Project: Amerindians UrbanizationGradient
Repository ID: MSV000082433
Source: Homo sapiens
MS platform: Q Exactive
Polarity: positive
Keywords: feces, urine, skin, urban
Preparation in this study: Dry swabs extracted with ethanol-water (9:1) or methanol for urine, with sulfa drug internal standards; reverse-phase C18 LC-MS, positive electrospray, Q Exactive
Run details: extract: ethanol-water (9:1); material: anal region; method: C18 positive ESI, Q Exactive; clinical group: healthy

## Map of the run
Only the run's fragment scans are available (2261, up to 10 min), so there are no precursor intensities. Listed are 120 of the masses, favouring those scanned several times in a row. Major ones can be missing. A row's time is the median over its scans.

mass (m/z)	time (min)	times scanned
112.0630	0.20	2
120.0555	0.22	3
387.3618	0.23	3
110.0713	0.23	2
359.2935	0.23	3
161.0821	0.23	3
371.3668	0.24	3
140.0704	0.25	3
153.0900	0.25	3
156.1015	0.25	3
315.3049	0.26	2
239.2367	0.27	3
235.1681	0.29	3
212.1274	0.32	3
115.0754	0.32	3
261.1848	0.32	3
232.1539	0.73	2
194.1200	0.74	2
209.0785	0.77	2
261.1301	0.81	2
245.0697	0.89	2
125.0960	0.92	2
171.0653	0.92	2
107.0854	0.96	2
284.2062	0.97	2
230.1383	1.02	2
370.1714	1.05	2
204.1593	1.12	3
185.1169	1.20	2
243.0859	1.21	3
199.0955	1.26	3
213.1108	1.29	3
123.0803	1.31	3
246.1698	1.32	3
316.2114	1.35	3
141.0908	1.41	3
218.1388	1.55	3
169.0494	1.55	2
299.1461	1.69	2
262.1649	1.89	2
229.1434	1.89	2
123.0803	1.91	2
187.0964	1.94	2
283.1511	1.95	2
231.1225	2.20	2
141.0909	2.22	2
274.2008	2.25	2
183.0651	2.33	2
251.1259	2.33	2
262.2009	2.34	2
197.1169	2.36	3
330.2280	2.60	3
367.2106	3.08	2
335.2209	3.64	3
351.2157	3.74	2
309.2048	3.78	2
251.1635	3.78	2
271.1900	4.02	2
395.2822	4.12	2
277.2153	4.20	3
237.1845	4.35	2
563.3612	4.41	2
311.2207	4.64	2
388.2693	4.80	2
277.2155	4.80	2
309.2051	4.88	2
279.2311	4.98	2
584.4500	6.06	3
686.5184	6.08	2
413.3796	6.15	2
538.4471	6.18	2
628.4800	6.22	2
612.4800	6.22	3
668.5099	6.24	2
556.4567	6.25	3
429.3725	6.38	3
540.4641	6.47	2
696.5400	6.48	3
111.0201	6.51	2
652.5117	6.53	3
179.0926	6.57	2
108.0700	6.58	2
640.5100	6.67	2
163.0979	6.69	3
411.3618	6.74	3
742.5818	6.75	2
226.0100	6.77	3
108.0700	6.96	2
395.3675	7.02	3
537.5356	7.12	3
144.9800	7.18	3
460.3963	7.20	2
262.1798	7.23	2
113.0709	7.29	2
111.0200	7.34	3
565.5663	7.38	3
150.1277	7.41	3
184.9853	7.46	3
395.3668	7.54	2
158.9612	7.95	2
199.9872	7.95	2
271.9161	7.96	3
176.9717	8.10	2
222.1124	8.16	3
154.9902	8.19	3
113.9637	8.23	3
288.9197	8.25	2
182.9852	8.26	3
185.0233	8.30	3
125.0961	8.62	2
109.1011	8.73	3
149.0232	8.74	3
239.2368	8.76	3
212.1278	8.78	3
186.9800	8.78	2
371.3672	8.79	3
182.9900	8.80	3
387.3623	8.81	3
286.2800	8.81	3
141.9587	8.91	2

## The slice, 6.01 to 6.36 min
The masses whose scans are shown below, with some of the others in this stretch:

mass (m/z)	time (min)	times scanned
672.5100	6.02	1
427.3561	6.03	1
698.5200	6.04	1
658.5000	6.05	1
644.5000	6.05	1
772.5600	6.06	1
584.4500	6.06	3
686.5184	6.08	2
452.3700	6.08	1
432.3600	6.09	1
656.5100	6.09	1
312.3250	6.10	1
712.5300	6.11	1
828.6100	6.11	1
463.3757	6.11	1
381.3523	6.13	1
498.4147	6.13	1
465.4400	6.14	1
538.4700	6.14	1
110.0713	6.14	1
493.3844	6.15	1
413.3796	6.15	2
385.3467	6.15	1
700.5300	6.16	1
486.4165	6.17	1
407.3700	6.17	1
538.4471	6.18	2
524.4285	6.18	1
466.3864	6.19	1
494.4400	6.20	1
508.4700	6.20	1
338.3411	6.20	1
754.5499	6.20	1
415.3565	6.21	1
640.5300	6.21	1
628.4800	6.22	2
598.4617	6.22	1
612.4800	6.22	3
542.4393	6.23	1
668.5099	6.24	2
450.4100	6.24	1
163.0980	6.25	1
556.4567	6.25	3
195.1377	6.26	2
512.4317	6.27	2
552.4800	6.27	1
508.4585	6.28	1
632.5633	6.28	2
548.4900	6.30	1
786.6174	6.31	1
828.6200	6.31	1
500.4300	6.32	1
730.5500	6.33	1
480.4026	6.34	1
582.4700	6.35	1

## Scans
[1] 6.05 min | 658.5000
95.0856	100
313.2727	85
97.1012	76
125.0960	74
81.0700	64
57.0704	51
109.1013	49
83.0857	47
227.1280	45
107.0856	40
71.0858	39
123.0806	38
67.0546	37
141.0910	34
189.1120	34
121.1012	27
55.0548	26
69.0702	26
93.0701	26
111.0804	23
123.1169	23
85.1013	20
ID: Low-mass fragments fit 123.1169 C9H15+, 109.1013 C8H13+, 107.0856 C8H11+, 97.1012 C7H13+, 95.0856 C7H11+, 93.0701 C7H9+, 85.1013 C6H13+, 83.0857 C6H11+, 81.0700 C6H9+, 71.0858 C5H11+, 69.0702 C5H9+, 67.0546 C5H7+, 57.0704 C4H9+, 55.0548 C4H7+. Ranked ion formulas (unconfirmed): C40H68NO6+, score 0.20.

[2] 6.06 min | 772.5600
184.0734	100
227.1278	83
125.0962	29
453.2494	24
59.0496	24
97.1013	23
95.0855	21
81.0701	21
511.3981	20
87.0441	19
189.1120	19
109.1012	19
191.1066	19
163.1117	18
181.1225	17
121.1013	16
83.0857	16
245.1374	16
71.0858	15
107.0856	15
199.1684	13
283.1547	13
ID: Low-mass fragments fit 109.1012 C8H13+, 107.0856 C8H11+, 97.1013 C7H13+, 95.0855 C7H11+, 87.0441 C4H7O2+, 83.0857 C6H11+, 81.0701 C6H9+, 71.0858 C5H11+, 59.0496 C3H7O+.

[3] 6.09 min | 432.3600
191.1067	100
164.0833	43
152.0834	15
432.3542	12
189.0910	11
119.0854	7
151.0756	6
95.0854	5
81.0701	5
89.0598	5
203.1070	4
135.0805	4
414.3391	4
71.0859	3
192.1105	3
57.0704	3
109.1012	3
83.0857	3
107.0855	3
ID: Low-mass fragments fit 119.0854 C9H11+. Ranked ion formulas (unconfirmed): C24H51NO3P+, score 0.11.

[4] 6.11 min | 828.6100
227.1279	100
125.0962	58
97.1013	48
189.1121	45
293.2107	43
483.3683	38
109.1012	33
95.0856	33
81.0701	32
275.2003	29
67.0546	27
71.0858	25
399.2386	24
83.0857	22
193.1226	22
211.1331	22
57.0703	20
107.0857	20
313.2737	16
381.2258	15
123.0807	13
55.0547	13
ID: Low-mass fragments fit 109.1012 C8H13+, 107.0857 C8H11+, 97.1013 C7H13+, 95.0856 C7H11+, 83.0857 C6H11+, 81.0701 C6H9+, 71.0858 C5H11+, 67.0546 C5H7+, 57.0703 C4H9+, 55.0547 C4H7+.

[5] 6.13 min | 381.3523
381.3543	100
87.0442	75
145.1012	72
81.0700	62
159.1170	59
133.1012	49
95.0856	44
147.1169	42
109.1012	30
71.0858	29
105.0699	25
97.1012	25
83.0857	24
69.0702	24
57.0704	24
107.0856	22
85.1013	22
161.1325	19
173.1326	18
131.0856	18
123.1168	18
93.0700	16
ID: Low-mass fragments fit 173.1326 C13H17+, 161.1325 C12H17+, 159.1170 C12H15+, 147.1169 C11H15+, 145.1012 C11H13+, 131.0856 C10H11+, 123.1168 C9H15+, 109.1012 C8H13+, 107.0856 C8H11+, 105.0699 C8H9+, 97.1012 C7H13+, 95.0856 C7H11+, 93.0700 C7H9+, 87.0442 C4H7O2+, 85.1013 C6H13+, 83.0857 C6H11+, 81.0700 C6H9+, 71.0858 C5H11+, 69.0702 C5H9+, 57.0704 C4H9+.

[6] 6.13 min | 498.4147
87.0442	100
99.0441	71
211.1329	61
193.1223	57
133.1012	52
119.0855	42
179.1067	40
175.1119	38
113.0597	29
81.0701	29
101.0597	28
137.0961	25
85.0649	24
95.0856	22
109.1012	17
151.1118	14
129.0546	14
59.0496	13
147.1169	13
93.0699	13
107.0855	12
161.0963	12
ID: Best ion formula, uncertain: C29H56NO5+. Another ion of the same compound would help confirm this.
Fragment ions:
- m/z 59.0496 C3H7O+
- m/z 81.0701 C6H9+
- m/z 85.0649 C5H9O+
- m/z 87.0442 C4H7O2+
- m/z 93.0699 C7H9+
- m/z 95.0856 C7H11+
- m/z 99.0441 C5H7O2+
- m/z 101.0597 C5H9O2+
- m/z 107.0855 C8H11+
- m/z 109.1012 C8H13+
- m/z 113.0597 C6H9O2+
- m/z 119.0855 C9H11+
- m/z 129.0546 C6H9O3+
- m/z 137.0961 C9H13O+
- m/z 147.1169 C11H15+
- m/z 151.1118 C10H15O+
- m/z 161.0963 C11H13O+
- m/z 175.1119 C12H15O+
- m/z 179.1067 C11H15O2+
- m/z 193.1223 C12H17O2+
- m/z 211.1329 C12H19O3+

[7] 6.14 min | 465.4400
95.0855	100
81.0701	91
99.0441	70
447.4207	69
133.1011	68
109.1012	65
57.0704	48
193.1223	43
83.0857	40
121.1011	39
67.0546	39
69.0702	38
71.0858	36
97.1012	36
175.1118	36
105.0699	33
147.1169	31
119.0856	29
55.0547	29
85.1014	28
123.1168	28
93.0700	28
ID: Low-mass fragments fit 147.1169 C11H15+, 123.1168 C9H15+, 119.0856 C9H11+, 109.1012 C8H13+, 105.0699 C8H9+, 97.1012 C7H13+, 95.0855 C7H11+, 93.0700 C7H9+, 85.1014 C6H13+, 83.0857 C6H11+, 81.0701 C6H9+, 71.0858 C5H11+, 69.0702 C5H9+, 67.0546 C5H7+, 57.0704 C4H9+, 55.0547 C4H7+.

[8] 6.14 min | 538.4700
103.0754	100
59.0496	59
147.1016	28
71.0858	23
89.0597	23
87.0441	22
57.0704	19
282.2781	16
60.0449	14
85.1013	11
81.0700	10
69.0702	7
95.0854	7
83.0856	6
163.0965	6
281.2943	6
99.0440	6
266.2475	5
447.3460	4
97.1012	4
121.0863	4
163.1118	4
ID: C29H64NO7+; most likely C29H60O7 as [M+NH4]+. No structure assigned. A better scan would help confirm this.
Fragment ions:
- m/z 57.0704 C4H9+
- m/z 59.0496 C3H7O+
- m/z 69.0702 C5H9+
- m/z 71.0858 C5H11+
- m/z 81.0700 C6H9+
- m/z 83.0856 C6H11+
- m/z 85.1013 C6H13+
- m/z 87.0441 C4H7O2+
- m/z 95.0854 C7H11+
- m/z 97.1012 C7H13+
- m/z 99.0440 C5H7O2+
- m/z 103.0754 C5H11O2+
- m/z 147.1016 C7H15O3+
- m/z 163.0965 C7H15O4+
- m/z 163.1118 C11H15O+
- m/z 266.2475 C17H32NO+
- m/z 282.2781 C18H36NO+
Candidates for C29H60O7 [M+NH4]+, with the chance of each:
- CCCCCCCCCCCCCCCOCC(C)OCC(C)OCCOCCOCCOCCO 0.23
- CCCCCCCCCCCCCCOCC(C)OCC(C)OCC(C)OCCOCCOCCO 0.05
- CCCCCCCCCCCCCOCC(C)OCC(C)OCC(C)OCC(C)OCCOCCO 0.03
- not listed 0.69

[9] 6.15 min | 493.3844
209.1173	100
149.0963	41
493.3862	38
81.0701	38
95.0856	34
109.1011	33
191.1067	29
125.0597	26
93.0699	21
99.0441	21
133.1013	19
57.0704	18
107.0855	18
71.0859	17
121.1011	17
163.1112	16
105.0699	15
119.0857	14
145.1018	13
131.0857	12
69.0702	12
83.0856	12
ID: Low-mass fragments fit 149.0963 C10H13O+, 145.1018 C11H13+, 131.0857 C10H11+, 119.0857 C9H11+, 109.1011 C8H13+, 107.0855 C8H11+, 105.0699 C8H9+, 95.0856 C7H11+, 93.0699 C7H9+, 83.0856 C6H11+, 81.0701 C6H9+, 71.0859 C5H11+, 69.0702 C5H9+, 57.0704 C4H9+. Ranked ion formulas (unconfirmed): C25H53N2O7+, score 0.48.

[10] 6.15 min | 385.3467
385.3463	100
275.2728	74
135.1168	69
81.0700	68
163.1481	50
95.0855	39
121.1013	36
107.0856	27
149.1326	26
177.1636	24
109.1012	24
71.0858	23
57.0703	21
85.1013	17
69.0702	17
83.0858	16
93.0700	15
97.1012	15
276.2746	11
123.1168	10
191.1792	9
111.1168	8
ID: Ion formula C27H45O+; adduct and structure open.
Fragment ions:
- m/z 57.0703 C4H9+
- m/z 69.0702 C5H9+
- m/z 71.0858 C5H11+
- m/z 81.0700 C6H9+
- m/z 83.0858 C6H11+
- m/z 85.1013 C6H13+
- m/z 93.0700 C7H9+
- m/z 95.0855 C7H11+
- m/z 97.1012 C7H13+
- m/z 107.0856 C8H11+
- m/z 109.1012 C8H13+
- m/z 111.1168 C8H15+
- m/z 123.1168 C9H15+
- m/z 149.1326 C11H17+
- m/z 163.1481 C12H19+
- m/z 177.1636 C13H21+
- m/z 191.1792 C14H23+
- m/z 275.2728 C20H35+
- m/z 385.3463 precursor

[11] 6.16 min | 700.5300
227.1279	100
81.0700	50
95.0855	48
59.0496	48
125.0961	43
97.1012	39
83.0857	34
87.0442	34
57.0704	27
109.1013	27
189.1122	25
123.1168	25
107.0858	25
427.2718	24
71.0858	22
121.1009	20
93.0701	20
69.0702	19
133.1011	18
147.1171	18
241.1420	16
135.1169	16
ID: Low-mass fragments fit 147.1171 C11H15+, 123.1168 C9H15+, 109.1013 C8H13+, 107.0858 C8H11+, 97.1012 C7H13+, 95.0855 C7H11+, 93.0701 C7H9+, 87.0442 C4H7O2+, 83.0857 C6H11+, 81.0700 C6H9+, 71.0858 C5H11+, 69.0702 C5H9+, 59.0496 C3H7O+, 57.0704 C4H9+. Ranked ion formulas (unconfirmed): C46H70NO4+, score 0.35; C39H75NO7P+, score 0.13.

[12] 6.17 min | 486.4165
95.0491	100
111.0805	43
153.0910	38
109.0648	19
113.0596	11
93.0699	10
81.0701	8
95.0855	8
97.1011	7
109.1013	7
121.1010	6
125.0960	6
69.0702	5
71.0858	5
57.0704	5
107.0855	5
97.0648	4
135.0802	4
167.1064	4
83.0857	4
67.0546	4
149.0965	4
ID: Best ion formula, uncertain: C28H56NO5+.
Fragment ions:
- m/z 57.0704 C4H9+
- m/z 69.0702 C5H9+
- m/z 71.0858 C5H11+
- m/z 81.0701 C6H9+
- m/z 93.0699 C7H9+
- m/z 95.0491 C6H7O+
- m/z 95.0855 C7H11+
- m/z 97.0648 C6H9O+
- m/z 97.1011 C7H13+
- m/z 107.0855 C8H11+
- m/z 109.0648 C7H9O+
- m/z 109.1013 C8H13+
- m/z 111.0805 C7H11O+
- m/z 113.0596 C6H9O2+
- m/z 135.0802 C9H11O+
- m/z 153.0910 C9H13O2+

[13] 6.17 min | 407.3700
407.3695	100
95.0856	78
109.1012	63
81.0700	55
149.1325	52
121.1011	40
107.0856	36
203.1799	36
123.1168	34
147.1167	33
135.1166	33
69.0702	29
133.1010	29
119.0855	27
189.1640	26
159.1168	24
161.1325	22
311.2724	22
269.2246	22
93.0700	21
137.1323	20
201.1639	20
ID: Ion formula C30H47+; adduct and structure open.
Fragment ions:
- m/z 69.0702 C5H9+
- m/z 81.0700 C6H9+
- m/z 93.0700 C7H9+
- m/z 95.0856 C7H11+
- m/z 107.0856 C8H11+
- m/z 109.1012 C8H13+
- m/z 119.0855 C9H11+
- m/z 123.1168 C9H15+
- m/z 137.1323 C10H17+
- m/z 147.1167 C11H15+
- m/z 149.1325 C11H17+
- m/z 159.1168 C12H15+
- m/z 161.1325 C12H17+
- m/z 189.1640 C14H21+
- m/z 201.1639 C15H21+
- m/z 203.1799 C15H23+
- m/z 311.2724 C23H35+ (loss of C7H12)
- m/z 407.3695 precursor

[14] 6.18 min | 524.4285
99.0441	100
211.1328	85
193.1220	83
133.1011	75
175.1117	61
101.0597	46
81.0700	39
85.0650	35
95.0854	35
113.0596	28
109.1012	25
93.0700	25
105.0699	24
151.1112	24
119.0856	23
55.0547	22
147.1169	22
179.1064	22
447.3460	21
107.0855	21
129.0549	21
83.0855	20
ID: C31H58NO5+; most likely C31H54O5 as [M+NH4]+. No structure assigned.
Fragment ions:
- m/z 55.0547 C4H7+
- m/z 81.0700 C6H9+
- m/z 83.0855 C6H11+
- m/z 85.0650 C5H9O+
- m/z 93.0700 C7H9+
- m/z 95.0854 C7H11+
- m/z 99.0441 C5H7O2+
- m/z 101.0597 C5H9O2+
- m/z 105.0699 C8H9+
- m/z 107.0855 C8H11+
- m/z 109.1012 C8H13+
- m/z 113.0596 C6H9O2+
- m/z 119.0856 C9H11+
- m/z 129.0549 C6H9O3+
- m/z 147.1169 C11H15+
- m/z 151.1112 C10H15O+
- m/z 175.1117 C12H15O+
- m/z 179.1064 C11H15O2+
- m/z 193.1220 C12H17O2+
- m/z 211.1328 C12H19O3+
- m/z 447.3460 C28H47O4+

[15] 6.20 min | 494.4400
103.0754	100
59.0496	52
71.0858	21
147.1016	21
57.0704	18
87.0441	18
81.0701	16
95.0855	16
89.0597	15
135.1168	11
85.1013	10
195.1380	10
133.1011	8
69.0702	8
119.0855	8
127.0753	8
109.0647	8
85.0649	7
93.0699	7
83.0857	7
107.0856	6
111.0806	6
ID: C27H60NO6+; most likely C27H56O6 as [M+NH4]+. No structure assigned.
Fragment ions:
- m/z 57.0704 C4H9+
- m/z 59.0496 C3H7O+
- m/z 69.0702 C5H9+
- m/z 71.0858 C5H11+
- m/z 81.0701 C6H9+
- m/z 83.0857 C6H11+
- m/z 85.0649 C5H9O+
- m/z 85.1013 C6H13+
- m/z 87.0441 C4H7O2+
- m/z 93.0699 C7H9+
- m/z 95.0855 C7H11+
- m/z 103.0754 C5H11O2+
- m/z 107.0856 C8H11+
- m/z 109.0647 C7H9O+
- m/z 111.0806 C7H11O+
- m/z 119.0855 C9H11+
- m/z 127.0753 C7H11O2+
- m/z 147.1016 C7H15O3+
- m/z 195.1380 C12H19O2+
Candidates for C27H56O6 [M+NH4]+, with the chance of each:
- CCCCCCCCCCCCCCCCOCCOCCOCCOCCOCCOC 0.35
- CCCCCCCCCCCCCCCCOCC(COCCOCCOCCOC)OC (in silico) 0.03
- not listed 0.62

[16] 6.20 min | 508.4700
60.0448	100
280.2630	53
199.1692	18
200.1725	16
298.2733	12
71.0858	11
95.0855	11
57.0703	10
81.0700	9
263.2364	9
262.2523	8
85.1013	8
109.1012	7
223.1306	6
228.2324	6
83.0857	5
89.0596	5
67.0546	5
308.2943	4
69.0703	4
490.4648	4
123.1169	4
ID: Probably Cer 32:1;O3, C32H63NO4, as [M+H-H2O]+.
Fragment ions:
- m/z 57.0703 C4H9+
- m/z 60.0448 C2H6NO+
- m/z 67.0546 C5H7+
- m/z 69.0703 C5H9+
- m/z 71.0858 C5H11+
- m/z 81.0700 C6H9+
- m/z 83.0857 C6H11+
- m/z 85.1013 C6H13+
- m/z 95.0855 C7H11+
- m/z 109.1012 C8H13+
- m/z 199.1692 C12H23O2+
- m/z 228.2324 C14H30NO+
- m/z 262.2523 C18H32N+
- m/z 263.2364 C18H31O+
- m/z 280.2630 C18H34NO+
- m/z 298.2733 C18H36NO2+
- m/z 308.2943 C20H38NO+
- m/z 490.4648 C32H60NO2+ (loss of H2O)

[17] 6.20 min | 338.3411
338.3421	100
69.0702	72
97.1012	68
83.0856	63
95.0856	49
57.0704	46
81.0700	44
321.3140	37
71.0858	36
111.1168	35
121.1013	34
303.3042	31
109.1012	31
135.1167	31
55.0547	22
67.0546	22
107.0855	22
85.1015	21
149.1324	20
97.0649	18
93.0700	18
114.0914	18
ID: C22H44NO+; most likely C22H43NO as [M+H]+. No structure assigned. Likely class: Fatty Acyls.
Fragment ions:
- m/z 55.0547 C4H7+
- m/z 57.0704 C4H9+
- m/z 67.0546 C5H7+
- m/z 69.0702 C5H9+
- m/z 71.0858 C5H11+
- m/z 81.0700 C6H9+
- m/z 83.0856 C6H11+
- m/z 85.1015 C6H13+
- m/z 93.0700 C7H9+
- m/z 95.0856 C7H11+
- m/z 97.0649 C6H9O+
- m/z 97.1012 C7H13+
- m/z 107.0855 C8H11+
- m/z 109.1012 C8H13+
- m/z 111.1168 C8H15+
- m/z 114.0914 C6H12NO+
- m/z 149.1324 C11H17+
- m/z 303.3042 C22H39+ (loss of H2O + NH3)
- m/z 321.3140 C22H41O+ (loss of NH3)
- m/z 338.3421 precursor

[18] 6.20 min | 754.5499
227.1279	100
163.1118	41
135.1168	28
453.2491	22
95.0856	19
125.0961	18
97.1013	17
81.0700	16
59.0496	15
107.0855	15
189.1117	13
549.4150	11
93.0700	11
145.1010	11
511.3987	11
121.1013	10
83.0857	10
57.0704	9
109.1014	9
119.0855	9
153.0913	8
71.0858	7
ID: Low-mass fragments fit 145.1010 C11H13+, 119.0855 C9H11+, 109.1014 C8H13+, 107.0855 C8H11+, 97.1013 C7H13+, 95.0856 C7H11+, 93.0700 C7H9+, 83.0857 C6H11+, 81.0700 C6H9+, 71.0858 C5H11+, 59.0496 C3H7O+, 57.0704 C4H9+. Ranked ion formulas (unconfirmed): C42H76NO10+, score 0.15.

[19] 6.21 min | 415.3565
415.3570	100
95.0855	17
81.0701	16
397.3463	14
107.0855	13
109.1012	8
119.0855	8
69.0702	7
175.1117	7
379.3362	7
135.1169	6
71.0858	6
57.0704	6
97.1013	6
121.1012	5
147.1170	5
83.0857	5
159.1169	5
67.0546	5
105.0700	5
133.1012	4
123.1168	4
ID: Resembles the [M+H]+ spectrum of Ergosterol peroxide (CC(C)C(C)C=CC(C)C1CCC2C1(C)CCC1C23C=CC2(CC(O)CCC12C)OO3, m/z 429.3363); the precursor differs by +H2 -O. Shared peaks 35, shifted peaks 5. Formula C28H46O2, [M+H]+. Most simply a carbonyl reduced to CH2, position undetermined. The formula is firmer than the structure.
Fragment ions:
- m/z 57.0704 C4H9+
- m/z 67.0546 C5H7+
- m/z 69.0702 C5H9+
- m/z 81.0701 C6H9+
- m/z 83.0857 C6H11+
- m/z 95.0855 C7H11+
- m/z 97.1013 C7H13+
- m/z 105.0700 C8H9+
- m/z 107.0855 C8H11+
- m/z 109.1012 C8H13+
- m/z 119.0855 C9H11+
- m/z 123.1168 C9H15+
- m/z 147.1170 C11H15+
- m/z 159.1169 C12H15+
- m/z 175.1117 C12H15O+
- m/z 379.3362 C28H43+ (loss of 2 H2O)
- m/z 397.3463 C28H45O+ (loss of H2O)
- m/z 415.3570 precursor

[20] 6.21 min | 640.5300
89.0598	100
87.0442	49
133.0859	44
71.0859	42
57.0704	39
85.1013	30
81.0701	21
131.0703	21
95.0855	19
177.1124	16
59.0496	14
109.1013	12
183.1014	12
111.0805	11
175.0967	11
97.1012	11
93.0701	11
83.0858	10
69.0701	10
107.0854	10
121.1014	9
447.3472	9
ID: Best ion formula, uncertain: C41H70NO4+.
Fragment ions:
- m/z 57.0704 C4H9+
- m/z 59.0496 C3H7O+
- m/z 69.0701 C5H9+
- m/z 71.0859 C5H11+
- m/z 81.0701 C6H9+
- m/z 83.0858 C6H11+
- m/z 85.1013 C6H13+
- m/z 87.0442 C4H7O2+
- m/z 93.0701 C7H9+
- m/z 95.0855 C7H11+
- m/z 97.1012 C7H13+
- m/z 107.0854 C8H11+
- m/z 109.1013 C8H13+
- m/z 111.0805 C7H11O+
- m/z 131.0703 C6H11O3+
- m/z 175.0967 C8H15O4+
- m/z 183.1014 C10H15O3+
- m/z 447.3472 C28H47O4+

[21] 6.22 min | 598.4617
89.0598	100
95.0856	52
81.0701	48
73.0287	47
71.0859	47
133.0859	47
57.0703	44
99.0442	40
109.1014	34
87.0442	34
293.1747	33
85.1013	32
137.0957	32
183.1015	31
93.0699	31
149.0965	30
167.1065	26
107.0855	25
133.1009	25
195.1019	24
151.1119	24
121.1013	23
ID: Low-mass fragments fit 151.1119 C10H15O+, 149.0965 C10H13O+, 109.1014 C8H13+, 107.0855 C8H11+, 95.0856 C7H11+, 93.0699 C7H9+, 89.0598 C4H9O2+, 87.0442 C4H7O2+, 85.1013 C6H13+, 81.0701 C6H9+, 73.0287 C3H5O2+, 71.0859 C5H11+, 57.0703 C4H9+.

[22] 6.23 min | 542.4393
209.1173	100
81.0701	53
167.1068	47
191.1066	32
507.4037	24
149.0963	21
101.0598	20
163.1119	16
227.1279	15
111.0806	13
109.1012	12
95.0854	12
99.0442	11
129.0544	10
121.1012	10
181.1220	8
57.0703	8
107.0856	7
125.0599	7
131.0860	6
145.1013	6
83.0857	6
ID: C31H60NO6+; most likely C31H56O6 as [M+NH4]+. No structure assigned. A better scan would help confirm this.
Fragment ions:
- m/z 57.0703 C4H9+
- m/z 81.0701 C6H9+
- m/z 83.0857 C6H11+
- m/z 95.0854 C7H11+
- m/z 99.0442 C5H7O2+
- m/z 101.0598 C5H9O2+
- m/z 107.0856 C8H11+
- m/z 109.1012 C8H13+
- m/z 111.0806 C7H11O+
- m/z 125.0599 C7H9O2+
- m/z 129.0544 C6H9O3+
- m/z 131.0860 C10H11+
- m/z 145.1013 C11H13+
- m/z 149.0963 C10H13O+
- m/z 163.1119 C11H15O+
- m/z 167.1068 C10H15O2+
- m/z 181.1220 C11H17O2+
- m/z 191.1066 C12H15O2+
- m/z 209.1173 C12H17O3+
- m/z 227.1279 C12H19O4+
- m/z 507.4037 C31H55O5+ (loss of H2O + NH3)

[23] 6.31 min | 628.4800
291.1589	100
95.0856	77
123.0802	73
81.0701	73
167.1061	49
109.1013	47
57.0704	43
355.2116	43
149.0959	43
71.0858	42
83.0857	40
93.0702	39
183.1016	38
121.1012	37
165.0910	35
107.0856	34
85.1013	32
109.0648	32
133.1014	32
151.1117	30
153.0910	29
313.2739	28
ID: Best ion formula, uncertain: C35H66NO8+.
Fragment ions:
- m/z 57.0704 C4H9+
- m/z 71.0858 C5H11+
- m/z 81.0701 C6H9+
- m/z 83.0857 C6H11+
- m/z 85.1013 C6H13+
- m/z 93.0702 C7H9+
- m/z 95.0856 C7H11+
- m/z 107.0856 C8H11+
- m/z 109.0648 C7H9O+
- m/z 109.1013 C8H13+
- m/z 149.0959 C10H13O+
- m/z 151.1117 C10H15O+
- m/z 153.0910 C9H13O2+
- m/z 165.0910 C10H13O2+
- m/z 167.1061 C10H15O2+
- m/z 183.1016 C10H15O3+
- m/z 291.1589 C17H23O4+
- m/z 313.2739 C19H37O3+
- m/z 355.2116 C19H31O6+

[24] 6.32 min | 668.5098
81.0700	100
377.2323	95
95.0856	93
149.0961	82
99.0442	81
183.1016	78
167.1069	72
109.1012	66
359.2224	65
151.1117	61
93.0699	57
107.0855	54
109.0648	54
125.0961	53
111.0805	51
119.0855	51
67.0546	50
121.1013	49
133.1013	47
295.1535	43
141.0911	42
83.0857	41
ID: Best ion formula, uncertain: C38H70NO8+.
Fragment ions:
- m/z 67.0546 C5H7+
- m/z 81.0700 C6H9+
- m/z 83.0857 C6H11+
- m/z 93.0699 C7H9+
- m/z 95.0856 C7H11+
- m/z 99.0442 C5H7O2+
- m/z 107.0855 C8H11+
- m/z 109.0648 C7H9O+
- m/z 109.1012 C8H13+
- m/z 111.0805 C7H11O+
- m/z 119.0855 C9H11+
- m/z 141.0911 C8H13O2+
- m/z 149.0961 C10H13O+
- m/z 151.1117 C10H15O+
- m/z 167.1069 C10H15O2+
- m/z 183.1016 C10H15O3+
- m/z 295.1535 C16H23O5+
- m/z 359.2224 C22H31O4+

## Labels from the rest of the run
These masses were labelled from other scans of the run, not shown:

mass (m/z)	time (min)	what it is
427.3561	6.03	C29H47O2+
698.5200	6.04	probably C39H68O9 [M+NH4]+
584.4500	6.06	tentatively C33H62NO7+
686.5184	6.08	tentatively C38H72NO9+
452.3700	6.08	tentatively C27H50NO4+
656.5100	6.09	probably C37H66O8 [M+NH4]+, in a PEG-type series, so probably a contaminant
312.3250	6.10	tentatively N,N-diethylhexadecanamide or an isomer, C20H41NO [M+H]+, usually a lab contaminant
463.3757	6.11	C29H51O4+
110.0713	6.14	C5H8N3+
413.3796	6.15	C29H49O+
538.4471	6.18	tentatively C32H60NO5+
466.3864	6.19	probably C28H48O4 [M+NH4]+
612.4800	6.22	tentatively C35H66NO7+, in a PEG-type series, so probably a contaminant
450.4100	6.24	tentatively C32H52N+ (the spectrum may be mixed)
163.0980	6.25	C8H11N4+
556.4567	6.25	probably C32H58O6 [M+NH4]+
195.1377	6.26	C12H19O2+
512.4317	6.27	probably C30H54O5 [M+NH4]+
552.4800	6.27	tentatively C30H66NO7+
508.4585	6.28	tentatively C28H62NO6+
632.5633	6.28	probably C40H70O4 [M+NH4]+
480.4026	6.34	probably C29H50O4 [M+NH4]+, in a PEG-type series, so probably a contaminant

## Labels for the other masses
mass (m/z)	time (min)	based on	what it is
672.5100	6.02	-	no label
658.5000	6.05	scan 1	no label
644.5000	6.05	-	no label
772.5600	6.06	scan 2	no label
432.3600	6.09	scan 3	no label
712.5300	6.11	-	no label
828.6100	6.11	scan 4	no label
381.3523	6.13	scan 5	no label
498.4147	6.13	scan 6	tentatively C29H56NO5+
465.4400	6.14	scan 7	no label
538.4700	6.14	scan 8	probably C29H60O7 [M+NH4]+
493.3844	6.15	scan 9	no label
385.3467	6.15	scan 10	C27H45O+
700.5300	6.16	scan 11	no label
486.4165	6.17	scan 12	tentatively C28H56NO5+
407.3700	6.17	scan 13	C30H47+
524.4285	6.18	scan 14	probably C31H54O5 [M+NH4]+, in a PEG-type series, so probably a contaminant
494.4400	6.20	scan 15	probably C27H56O6 [M+NH4]+
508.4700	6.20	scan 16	likely Cer 32:1;O3, C32H63NO4 [M+H-H2O]+
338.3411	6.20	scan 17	probably C22H43NO [M+H]+
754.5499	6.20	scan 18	no label
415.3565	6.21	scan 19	probably C28H46O2 [M+H]+
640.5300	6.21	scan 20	tentatively C41H70NO4+
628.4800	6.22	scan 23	tentatively C35H66NO8+
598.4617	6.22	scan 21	no label
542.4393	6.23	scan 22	probably C31H56O6 [M+NH4]+
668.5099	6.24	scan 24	tentatively C38H70NO8+
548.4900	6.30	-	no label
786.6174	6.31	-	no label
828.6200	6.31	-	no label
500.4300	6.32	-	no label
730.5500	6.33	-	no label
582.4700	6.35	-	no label